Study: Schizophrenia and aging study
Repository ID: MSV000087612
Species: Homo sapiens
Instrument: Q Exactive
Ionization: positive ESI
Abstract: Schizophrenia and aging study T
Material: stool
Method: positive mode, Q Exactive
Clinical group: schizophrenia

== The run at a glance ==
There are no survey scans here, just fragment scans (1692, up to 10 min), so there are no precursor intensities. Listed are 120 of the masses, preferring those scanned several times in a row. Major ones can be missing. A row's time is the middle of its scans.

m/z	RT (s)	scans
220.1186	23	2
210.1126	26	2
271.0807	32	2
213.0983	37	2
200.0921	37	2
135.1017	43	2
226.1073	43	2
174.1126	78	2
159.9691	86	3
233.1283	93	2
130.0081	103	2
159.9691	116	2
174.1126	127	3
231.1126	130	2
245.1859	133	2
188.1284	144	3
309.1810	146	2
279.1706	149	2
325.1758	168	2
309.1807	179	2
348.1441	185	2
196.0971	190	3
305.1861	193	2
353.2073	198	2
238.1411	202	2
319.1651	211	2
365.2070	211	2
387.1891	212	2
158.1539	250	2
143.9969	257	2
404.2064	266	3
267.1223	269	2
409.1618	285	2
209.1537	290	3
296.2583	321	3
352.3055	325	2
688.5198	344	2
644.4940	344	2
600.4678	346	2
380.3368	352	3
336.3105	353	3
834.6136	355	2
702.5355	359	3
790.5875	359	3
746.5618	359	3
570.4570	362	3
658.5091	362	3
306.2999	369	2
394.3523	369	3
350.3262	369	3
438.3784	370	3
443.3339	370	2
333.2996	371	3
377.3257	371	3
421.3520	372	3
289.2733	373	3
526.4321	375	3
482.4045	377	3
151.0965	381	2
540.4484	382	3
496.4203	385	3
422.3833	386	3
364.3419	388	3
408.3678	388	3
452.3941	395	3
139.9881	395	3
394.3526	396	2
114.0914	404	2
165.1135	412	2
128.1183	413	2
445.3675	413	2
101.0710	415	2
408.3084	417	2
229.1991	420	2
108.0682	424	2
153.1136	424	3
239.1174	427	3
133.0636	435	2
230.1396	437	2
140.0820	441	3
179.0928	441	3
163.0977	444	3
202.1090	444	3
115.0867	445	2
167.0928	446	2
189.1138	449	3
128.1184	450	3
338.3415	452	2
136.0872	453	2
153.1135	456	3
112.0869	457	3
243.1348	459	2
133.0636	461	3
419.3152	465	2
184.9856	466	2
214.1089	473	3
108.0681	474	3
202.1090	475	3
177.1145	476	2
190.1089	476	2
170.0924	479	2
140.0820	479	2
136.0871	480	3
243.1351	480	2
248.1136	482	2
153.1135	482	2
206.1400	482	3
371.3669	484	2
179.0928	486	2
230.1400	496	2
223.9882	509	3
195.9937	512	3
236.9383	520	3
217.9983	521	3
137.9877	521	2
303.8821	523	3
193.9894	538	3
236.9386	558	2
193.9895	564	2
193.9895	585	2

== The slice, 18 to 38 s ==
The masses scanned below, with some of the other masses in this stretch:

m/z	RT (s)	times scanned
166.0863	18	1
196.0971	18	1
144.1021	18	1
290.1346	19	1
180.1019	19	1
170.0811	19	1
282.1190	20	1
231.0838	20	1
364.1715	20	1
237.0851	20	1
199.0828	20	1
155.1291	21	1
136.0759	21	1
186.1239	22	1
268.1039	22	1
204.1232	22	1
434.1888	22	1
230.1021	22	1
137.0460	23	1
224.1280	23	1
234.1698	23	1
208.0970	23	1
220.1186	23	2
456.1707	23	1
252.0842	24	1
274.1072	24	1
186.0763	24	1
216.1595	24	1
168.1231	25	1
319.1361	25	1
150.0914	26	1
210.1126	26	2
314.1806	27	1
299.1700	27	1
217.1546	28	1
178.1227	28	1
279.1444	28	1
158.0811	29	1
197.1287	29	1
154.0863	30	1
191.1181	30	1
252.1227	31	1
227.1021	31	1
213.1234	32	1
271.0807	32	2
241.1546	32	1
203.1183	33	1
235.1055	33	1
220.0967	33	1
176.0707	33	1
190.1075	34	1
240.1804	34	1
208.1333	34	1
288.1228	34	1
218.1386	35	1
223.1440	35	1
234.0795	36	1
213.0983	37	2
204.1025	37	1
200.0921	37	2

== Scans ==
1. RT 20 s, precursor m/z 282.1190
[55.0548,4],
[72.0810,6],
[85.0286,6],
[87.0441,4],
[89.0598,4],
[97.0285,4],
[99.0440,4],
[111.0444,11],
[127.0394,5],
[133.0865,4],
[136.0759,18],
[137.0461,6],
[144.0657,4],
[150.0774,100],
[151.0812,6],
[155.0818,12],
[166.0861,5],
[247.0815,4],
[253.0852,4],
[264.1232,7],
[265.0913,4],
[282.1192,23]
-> Ion formula probably C11H16N5O4+. Estimated probability 0.68. Class: Purine nucleosides.
Peaks:
55.0548: C4H7+
72.0810: C4H10N+
85.0286: C4H5O2+
87.0441: C4H7O2+
89.0598: C4H9O2+
97.0285: C5H5O2+
99.0440: C5H7O2+
111.0444: C6H7O2+
127.0394: C6H7O3+
133.0865: C6H13O3+
136.0759: C8H10NO+
137.0461: C5H5N4O+
144.0657: C6H10NO3+
150.0774: C6H8N5+
155.0818: C7H11N2O2+
166.0861: C9H12NO2+
282.1192: C11H16N5O4+ precursor

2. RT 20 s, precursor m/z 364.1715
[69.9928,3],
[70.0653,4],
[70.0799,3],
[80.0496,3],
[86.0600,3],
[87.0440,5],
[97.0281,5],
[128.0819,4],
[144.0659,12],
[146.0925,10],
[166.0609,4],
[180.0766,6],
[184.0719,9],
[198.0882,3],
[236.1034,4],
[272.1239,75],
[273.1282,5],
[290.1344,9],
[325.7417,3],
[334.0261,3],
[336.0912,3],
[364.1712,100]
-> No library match. Tentative formulas, best first: C14H26N3O8+, score 0.33. By mass alone: 146.0925 C5H12N3O2+, 144.0659 C6H10NO3+, 97.0281 C5H5O2+, 87.0440 C4H7O2+.

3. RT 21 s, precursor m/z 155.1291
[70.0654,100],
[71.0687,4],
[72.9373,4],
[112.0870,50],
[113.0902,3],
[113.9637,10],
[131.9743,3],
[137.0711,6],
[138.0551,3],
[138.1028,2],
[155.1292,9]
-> Likely formula C7H14N4 ([M+H]+, ion C7H15N4+). Estimated probability 0.88.
Peaks:
70.0654: C4H8N+
112.0870: C5H10N3+
155.1292: C7H15N4+ precursor

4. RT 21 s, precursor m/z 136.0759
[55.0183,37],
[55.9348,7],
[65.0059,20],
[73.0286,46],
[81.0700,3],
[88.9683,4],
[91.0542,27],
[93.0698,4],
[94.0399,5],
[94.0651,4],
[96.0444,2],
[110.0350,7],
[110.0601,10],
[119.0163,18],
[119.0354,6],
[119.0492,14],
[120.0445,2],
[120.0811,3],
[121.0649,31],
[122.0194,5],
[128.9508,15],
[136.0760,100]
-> Composition C8H10NO+; not identified further.

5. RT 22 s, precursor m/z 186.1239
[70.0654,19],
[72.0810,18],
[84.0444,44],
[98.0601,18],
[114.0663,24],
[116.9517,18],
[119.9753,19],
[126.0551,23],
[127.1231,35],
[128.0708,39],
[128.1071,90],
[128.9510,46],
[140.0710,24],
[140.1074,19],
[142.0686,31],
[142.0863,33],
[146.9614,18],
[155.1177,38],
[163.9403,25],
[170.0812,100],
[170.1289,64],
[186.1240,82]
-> Ion formula probably C8H16N3O2+. This scan alone may not settle the call.

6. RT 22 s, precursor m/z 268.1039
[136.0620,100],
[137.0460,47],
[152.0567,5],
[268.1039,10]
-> C10H13N5O4, seen as [M+H]+; assigned to Adenosine, Nc1ncnc2c1ncn2C1OC(CO)C(O)C1O. Estimated probability 0.92. Class: Purine nucleosides.
Ranked candidates for C10H13N5O4 [M+H]+:
92% Adenosine, Nc1ncnc2c1ncn2C1OC(CO)C(O)C1O
8% something else
Peaks:
136.0620: C5H6N5+ protonated adenine
137.0460: C5H5N4O+
152.0567: C5H6N5O+
268.1039: C10H14N5O4+ precursor

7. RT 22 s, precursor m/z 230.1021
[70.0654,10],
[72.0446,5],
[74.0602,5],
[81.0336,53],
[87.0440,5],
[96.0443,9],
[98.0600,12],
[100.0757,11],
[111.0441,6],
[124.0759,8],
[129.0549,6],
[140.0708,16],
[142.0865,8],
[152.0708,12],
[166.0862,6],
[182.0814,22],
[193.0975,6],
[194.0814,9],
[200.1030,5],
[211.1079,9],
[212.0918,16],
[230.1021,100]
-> Composition C10H16NO5+; not identified further. Estimated probability 0.93.
Peaks:
70.0654: C4H8N+
72.0446: C3H6NO+
74.0602: C3H8NO+
81.0336: C5H5O+
87.0440: C4H7O2+
96.0443: C5H6NO+
98.0600: C5H8NO+
100.0757: C5H10NO+
111.0441: C6H7O2+
124.0759: C7H10NO+
129.0549: C6H9O3+
140.0708: C7H10NO2+
142.0865: C7H12NO2+
152.0708: C8H10NO2+
166.0862: C9H12NO2+
182.0814: C9H12NO3+
194.0814: C10H12NO3+
212.0918: C10H14NO4+
230.1021: C10H16NO5+ precursor

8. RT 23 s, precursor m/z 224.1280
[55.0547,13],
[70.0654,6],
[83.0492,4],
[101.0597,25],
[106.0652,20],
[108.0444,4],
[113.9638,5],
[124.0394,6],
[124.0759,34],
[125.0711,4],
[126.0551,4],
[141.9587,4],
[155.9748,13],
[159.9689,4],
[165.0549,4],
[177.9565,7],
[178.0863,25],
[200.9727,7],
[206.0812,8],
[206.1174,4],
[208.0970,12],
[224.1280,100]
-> Composition C12H18NO3+; not identified further. Estimated probability 0.99.
Peaks:
55.0547: C4H7+
70.0654: C4H8N+
83.0492: C5H7O+
101.0597: C5H9O2+
106.0652: C7H8N+
108.0444: C6H6NO+
124.0394: C6H6NO2+
124.0759: C7H10NO+
126.0551: C6H8NO2+
165.0549: C9H9O3+
178.0863: C10H12NO2+
206.1174: C12H16NO2+
208.0970: C11H14NO3+
224.1280: C12H18NO3+ precursor

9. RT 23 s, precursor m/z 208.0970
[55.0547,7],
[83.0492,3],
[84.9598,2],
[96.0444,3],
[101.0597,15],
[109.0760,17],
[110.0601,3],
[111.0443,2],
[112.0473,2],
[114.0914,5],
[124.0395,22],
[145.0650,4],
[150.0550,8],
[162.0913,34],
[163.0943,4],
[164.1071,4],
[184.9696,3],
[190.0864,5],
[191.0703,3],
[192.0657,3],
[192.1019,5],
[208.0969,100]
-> Composition C11H14NO3+; not identified further. Estimated probability 0.98.
Peaks:
55.0547: C4H7+
83.0492: C5H7O+
96.0444: C5H6NO+
101.0597: C5H9O2+
110.0601: C6H8NO+
111.0443: C6H7O2+
124.0395: C6H6NO2+
145.0650: C10H9O+
150.0550: C8H8NO2+
162.0913: C10H12NO+
164.1071: C10H14NO+
190.0864: C11H12NO2+
191.0703: C11H11O3+
192.0657: C10H10NO3+
208.0969: C11H14NO3+ precursor

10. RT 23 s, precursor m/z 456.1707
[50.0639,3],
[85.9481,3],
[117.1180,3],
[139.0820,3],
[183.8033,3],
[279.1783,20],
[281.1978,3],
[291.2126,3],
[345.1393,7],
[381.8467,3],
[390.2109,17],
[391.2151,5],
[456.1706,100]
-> Likely formula C17H31N5O4S2 ([M+Na]+, ion C17H31N5NaO4S2+). This ion alone may not settle the call. Estimated probability 0.81.
Peaks:
279.1783: C12H24N4NaO2+
281.1978: C14H25N4O2+
345.1393: C12H26N4NaO2S2+
390.2109: C17H29N5NaO4+
456.1706: C17H31N5NaO4S2+ precursor

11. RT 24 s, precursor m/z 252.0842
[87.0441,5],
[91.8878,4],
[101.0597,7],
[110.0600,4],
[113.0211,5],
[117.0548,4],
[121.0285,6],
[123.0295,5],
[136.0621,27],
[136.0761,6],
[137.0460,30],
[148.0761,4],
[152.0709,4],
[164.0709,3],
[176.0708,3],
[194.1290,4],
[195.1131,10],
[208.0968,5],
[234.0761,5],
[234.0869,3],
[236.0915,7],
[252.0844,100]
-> Composition C10H15NNaO5+; not identified further. This ion alone may not settle the call.

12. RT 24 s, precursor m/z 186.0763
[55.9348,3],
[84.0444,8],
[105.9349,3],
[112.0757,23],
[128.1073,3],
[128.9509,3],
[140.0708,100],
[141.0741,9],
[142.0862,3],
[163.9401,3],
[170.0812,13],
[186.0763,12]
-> Composition C8H12NO4+; not identified further. Estimated probability 1.00.
Ranked candidates for C8H11NO4 [M+H]+:
23% 1-(2-oxopropanoyl)pyrrolidine-2-carboxylic acid, CC(=O)C(=O)N1CCCC1C(=O)O
77% something else
Peaks:
84.0444: C4H6NO+
112.0757: C6H10NO+
140.0708: C7H10NO2+
186.0763: C8H12NO4+ precursor

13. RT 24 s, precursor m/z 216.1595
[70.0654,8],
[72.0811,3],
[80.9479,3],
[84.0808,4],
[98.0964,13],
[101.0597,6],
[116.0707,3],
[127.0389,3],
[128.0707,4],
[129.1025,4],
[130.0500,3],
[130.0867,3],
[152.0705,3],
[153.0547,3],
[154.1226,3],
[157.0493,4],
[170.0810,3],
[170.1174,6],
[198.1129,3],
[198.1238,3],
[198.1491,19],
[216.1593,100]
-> Composition C11H22NO3+; not identified further. Estimated probability 0.98.
Peaks:
70.0654: C4H8N+
72.0811: C4H10N+
84.0808: C5H10N+
98.0964: C6H12N+
101.0597: C5H9O2+
116.0707: C5H10NO2+
128.0707: C6H10NO2+
130.0500: C5H8NO3+
130.0867: C6H12NO2+
154.1226: C9H16NO+
170.1174: C9H16NO2+
198.1491: C11H20NO2+
216.1593: C11H22NO3+ precursor

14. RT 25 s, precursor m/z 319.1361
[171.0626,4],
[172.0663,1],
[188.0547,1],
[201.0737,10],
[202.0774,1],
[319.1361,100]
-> Likely formula C12H24O8 ([M+Na]+, ion C12H24NaO8+). Estimated probability 0.98.
Peaks:
171.0626: C6H12NaO4+
201.0737: C7H14NaO5+
319.1361: C12H24NaO8+ precursor

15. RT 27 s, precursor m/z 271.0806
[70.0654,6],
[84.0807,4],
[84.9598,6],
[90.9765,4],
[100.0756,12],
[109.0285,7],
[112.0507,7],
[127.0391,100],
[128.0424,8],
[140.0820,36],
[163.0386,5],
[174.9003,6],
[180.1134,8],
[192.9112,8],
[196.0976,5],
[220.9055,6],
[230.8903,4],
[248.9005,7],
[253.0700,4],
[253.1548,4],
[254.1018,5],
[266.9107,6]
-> Ion formula probably C12H15O7+. This scan alone may not settle the call. Estimated probability 0.86.
Peaks:
109.0285: C6H5O2+
127.0391: C6H7O3+
163.0386: C9H7O3+

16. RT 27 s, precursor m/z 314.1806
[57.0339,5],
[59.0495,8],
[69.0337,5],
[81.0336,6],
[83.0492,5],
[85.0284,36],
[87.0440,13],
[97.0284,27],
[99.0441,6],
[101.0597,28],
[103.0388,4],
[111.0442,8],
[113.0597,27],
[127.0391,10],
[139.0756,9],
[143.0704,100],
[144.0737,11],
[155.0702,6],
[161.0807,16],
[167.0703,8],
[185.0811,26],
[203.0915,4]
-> Elutes with scan 14, and together they fit one molecule, C12H24O8, as [M+Na]+ there and [M+NH4]+ here. The ion is then C12H28NO8+.
Peaks:
57.0339: C3H5O+
59.0495: C3H7O+
69.0337: C4H5O+
81.0336: C5H5O+
83.0492: C5H7O+
85.0284: C4H5O2+
87.0440: C4H7O2+
97.0284: C5H5O2+
99.0441: C5H7O2+
101.0597: C5H9O2+
103.0388: C4H7O3+
111.0442: C6H7O2+
113.0597: C6H9O2+
127.0391: C6H7O3+
139.0756: C8H11O2+
143.0704: C7H11O3+
155.0702: C8H11O3+
161.0807: C7H13O4+
167.0703: C9H11O3+
185.0811: C9H13O4+
203.0915: C9H15O5+

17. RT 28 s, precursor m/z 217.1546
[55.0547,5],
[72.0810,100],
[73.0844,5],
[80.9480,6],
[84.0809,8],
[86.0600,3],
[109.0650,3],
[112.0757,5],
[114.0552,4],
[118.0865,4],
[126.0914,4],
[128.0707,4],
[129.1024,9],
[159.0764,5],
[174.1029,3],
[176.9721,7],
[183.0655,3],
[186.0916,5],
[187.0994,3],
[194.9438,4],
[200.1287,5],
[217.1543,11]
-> Likely formula C10H20N2O3 ([M+H]+, ion C10H21N2O3+). Estimated probability 0.99. Class: Carboxylic acids and derivatives.
Ranked candidates for C10H20N2O3 [M+H]+:
29% Valylvaline, CC(C)C(N)C(=O)NC(C(=O)O)C(C)C
71% something else
Peaks:
55.0547: C4H7+
72.0810: C4H10N+
84.0809: C5H10N+
112.0757: C6H10NO+
118.0865: C5H12NO2+
126.0914: C7H12NO+
128.0707: C6H10NO2+
129.1024: C6H13N2O+
159.0764: C6H11N2O3+
200.1287: C10H18NO3+
217.1543: C10H21N2O3+ precursor

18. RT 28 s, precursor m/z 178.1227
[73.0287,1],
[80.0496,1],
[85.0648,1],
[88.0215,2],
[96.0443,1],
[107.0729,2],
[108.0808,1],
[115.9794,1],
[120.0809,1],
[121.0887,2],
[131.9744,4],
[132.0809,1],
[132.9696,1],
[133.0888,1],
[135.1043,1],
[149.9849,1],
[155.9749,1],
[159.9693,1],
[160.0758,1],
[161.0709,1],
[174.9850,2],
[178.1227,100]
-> Ion formula probably C11H16NO+.

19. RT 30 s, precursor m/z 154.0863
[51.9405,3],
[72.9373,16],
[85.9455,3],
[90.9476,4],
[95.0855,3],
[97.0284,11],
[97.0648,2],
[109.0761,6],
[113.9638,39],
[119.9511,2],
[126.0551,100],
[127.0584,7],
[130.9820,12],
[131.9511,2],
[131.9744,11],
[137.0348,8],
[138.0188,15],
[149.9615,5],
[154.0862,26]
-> Composition C8H12NO2+; not identified further. Estimated probability 0.97.
Peaks:
97.0284: C5H5O2+
126.0551: C6H8NO2+
154.0862: C8H12NO2+ precursor

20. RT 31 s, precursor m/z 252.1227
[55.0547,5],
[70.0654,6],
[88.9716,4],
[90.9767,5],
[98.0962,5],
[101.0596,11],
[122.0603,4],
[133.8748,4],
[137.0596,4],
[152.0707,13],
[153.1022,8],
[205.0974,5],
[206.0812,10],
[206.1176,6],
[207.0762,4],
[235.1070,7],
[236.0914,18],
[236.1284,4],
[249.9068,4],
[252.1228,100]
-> Composition C13H18NO4+; not identified further. Estimated probability 0.91.
Peaks:
55.0547: C4H7+
70.0654: C4H8N+
98.0962: C6H12N+
101.0596: C5H9O2+
122.0603: C7H8NO+
137.0596: C8H9O2+
152.0707: C8H10NO2+
206.0812: C11H12NO3+
206.1176: C12H16NO2+
236.0914: C12H14NO4+
252.1228: C13H18NO4+ precursor

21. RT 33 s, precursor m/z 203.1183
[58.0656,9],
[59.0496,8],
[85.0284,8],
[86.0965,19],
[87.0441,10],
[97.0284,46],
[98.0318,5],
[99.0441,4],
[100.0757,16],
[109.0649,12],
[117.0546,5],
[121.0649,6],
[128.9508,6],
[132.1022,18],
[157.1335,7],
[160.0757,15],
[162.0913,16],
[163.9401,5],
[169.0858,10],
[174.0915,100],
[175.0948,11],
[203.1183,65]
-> Ion formula probably C12H15N2O+. This scan alone may not settle the call. Estimated probability 0.79.
Peaks:
58.0656: C3H8N+
59.0496: C3H7O+
100.0757: C5H10NO+
109.0649: C7H9O+
121.0649: C8H9O+
160.0757: C10H10NO+
162.0913: C10H12NO+
174.0915: C11H12NO+
203.1183: C12H15N2O+ precursor

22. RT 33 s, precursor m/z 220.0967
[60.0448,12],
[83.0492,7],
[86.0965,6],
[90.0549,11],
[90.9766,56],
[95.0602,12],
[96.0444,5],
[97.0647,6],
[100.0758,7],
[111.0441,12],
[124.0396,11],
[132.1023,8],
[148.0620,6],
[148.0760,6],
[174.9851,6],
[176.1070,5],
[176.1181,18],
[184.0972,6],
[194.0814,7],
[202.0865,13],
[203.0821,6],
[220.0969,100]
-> Ion formula probably C12H14NO3+.

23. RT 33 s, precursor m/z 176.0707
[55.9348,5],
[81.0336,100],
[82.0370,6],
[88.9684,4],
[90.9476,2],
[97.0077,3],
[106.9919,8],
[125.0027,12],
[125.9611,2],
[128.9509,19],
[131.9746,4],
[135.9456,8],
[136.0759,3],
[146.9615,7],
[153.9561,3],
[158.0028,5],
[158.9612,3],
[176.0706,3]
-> Ion formula probably C10H10NO2+. Estimated probability 0.50.
Peaks:
81.0336: C5H5O+
176.0706: C10H10NO2+ precursor

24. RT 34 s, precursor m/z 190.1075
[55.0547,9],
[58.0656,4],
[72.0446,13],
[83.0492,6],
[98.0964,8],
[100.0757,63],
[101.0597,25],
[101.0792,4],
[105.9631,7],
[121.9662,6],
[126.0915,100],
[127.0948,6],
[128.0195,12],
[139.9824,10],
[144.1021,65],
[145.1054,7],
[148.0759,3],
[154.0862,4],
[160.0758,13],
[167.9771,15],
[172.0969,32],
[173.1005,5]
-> Composition C8H16NO4+; not identified further. Estimated probability 1.00.
Peaks:
55.0547: C4H7+
58.0656: C3H8N+
72.0446: C3H6NO+
83.0492: C5H7O+
98.0964: C6H12N+
100.0757: C5H10NO+
101.0597: C5H9O2+
126.0915: C7H12NO+
144.1021: C7H14NO2+
154.0862: C8H12NO2+
172.0969: C8H14NO3+

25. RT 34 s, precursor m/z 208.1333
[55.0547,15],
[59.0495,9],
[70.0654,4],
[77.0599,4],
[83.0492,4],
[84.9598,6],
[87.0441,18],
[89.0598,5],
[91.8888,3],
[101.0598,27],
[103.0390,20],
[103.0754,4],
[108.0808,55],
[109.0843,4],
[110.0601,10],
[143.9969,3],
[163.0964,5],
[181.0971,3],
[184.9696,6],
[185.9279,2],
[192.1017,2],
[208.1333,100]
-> Composition C12H18NO2+; not identified further. Estimated probability 0.98.
Peaks:
55.0547: C4H7+
59.0495: C3H7O+
70.0654: C4H8N+
77.0599: C3H9O2+
83.0492: C5H7O+
87.0441: C4H7O2+
101.0598: C5H9O2+
103.0754: C5H11O2+
108.0808: C7H10N+
110.0601: C6H8NO+
192.1017: C11H14NO2+
208.1333: C12H18NO2+ precursor

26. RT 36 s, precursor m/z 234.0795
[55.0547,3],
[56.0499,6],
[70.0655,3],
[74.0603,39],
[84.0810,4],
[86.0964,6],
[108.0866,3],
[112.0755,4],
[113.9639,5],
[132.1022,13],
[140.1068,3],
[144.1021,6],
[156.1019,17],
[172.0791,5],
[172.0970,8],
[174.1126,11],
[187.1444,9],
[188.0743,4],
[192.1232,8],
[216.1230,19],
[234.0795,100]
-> Ion formula probably C9H16NO4S+. Estimated probability 0.51.
Peaks:
55.0547: C4H7+
56.0499: C3H6N+
70.0655: C4H8N+
74.0603: C3H8NO+
84.0810: C5H10N+
86.0964: C5H12N+
112.0755: C6H10NO+
113.9639: C3NO2S+
132.1022: C6H14NO2+
140.1068: C8H14NO+
144.1021: C7H14NO2+
156.1019: C8H14NO2+
172.0791: C8H14NOS+
172.0970: C8H14NO3+
174.1126: C8H16NO3+
188.0743: C8H14NO2S+
234.0795: C9H16NO4S+ precursor

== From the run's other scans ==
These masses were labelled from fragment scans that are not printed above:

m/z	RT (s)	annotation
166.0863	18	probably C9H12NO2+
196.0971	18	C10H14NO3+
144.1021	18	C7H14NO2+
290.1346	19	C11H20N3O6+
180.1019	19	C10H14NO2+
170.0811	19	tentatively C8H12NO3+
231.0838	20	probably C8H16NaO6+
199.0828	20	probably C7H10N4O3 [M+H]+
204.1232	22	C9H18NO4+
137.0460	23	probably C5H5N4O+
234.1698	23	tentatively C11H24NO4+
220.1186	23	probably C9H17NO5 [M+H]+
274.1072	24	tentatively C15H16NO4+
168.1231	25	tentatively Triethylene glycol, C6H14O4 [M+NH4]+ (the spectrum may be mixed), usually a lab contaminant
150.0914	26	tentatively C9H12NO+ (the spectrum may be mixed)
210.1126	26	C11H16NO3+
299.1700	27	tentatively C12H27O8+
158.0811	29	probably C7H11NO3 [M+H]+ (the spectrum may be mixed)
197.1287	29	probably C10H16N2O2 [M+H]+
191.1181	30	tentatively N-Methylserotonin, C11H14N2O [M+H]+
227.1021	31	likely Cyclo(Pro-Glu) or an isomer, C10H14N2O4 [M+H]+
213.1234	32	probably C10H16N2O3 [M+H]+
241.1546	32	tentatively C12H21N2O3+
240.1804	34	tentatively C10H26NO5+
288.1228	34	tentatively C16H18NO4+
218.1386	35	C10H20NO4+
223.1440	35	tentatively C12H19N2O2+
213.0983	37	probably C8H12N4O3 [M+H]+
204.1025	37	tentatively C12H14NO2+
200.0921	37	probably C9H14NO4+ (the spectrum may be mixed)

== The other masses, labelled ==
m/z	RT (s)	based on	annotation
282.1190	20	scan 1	tentatively C11H16N5O4+
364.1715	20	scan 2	no label
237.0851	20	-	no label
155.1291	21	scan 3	probably C7H14N4 [M+H]+
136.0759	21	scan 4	probably C8H10NO+
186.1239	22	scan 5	tentatively C8H16N3O2+
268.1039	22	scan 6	Adenosine, C10H13N5O4 [M+H]+
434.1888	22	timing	probably [M+H]+ of the molecule that gives 456.1707 (C17H31N5O4S2)
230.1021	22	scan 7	C10H16NO5+
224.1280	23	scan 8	C12H18NO3+
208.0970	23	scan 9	C11H14NO3+
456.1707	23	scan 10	probably C17H31N5O4S2 [M+Na]+
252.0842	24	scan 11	probably C10H15NNaO5+
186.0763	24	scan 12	C8H12NO4+
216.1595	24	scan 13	C11H22NO3+
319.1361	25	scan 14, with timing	probably [M+Na]+ of the molecule that gives 314.1806 (C12H24O8)
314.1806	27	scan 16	probably C12H24O8 [M+NH4]+
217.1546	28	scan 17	probably C10H20N2O3 [M+H]+
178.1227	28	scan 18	tentatively C11H16NO+
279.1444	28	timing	probably [M+H-H2O]+ of the molecule that gives 314.1806 (C12H24O8)
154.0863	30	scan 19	C8H12NO2+
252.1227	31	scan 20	C13H18NO4+
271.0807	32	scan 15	tentatively C12H15O7+
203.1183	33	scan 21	tentatively C12H15N2O+
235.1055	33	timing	probably [M+Na]+ of the molecule that gives 213.1234 (C10H16N2O3)
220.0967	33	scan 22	tentatively C12H14NO3+
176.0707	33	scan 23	tentatively C10H10NO2+
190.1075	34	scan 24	C8H16NO4+
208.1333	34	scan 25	C12H18NO2+
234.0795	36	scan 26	tentatively C9H16NO4S+

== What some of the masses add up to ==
- At 23 s, 2 masses probably come from one molecule, C17H31N5O4S2: 456.1707 [M+Na]+ and 434.1888 [M+H]+.
- At 27 s, 3 masses probably come from one molecule, C12H24O8: 314.1806 [M+NH4]+, 319.1361 [M+Na]+ and 279.1444 [M+H-H2O]+.
- At 32 s, 2 masses probably come from one molecule, C10H16N2O3: 213.1234 [M+H]+ and 235.1055 [M+Na]+.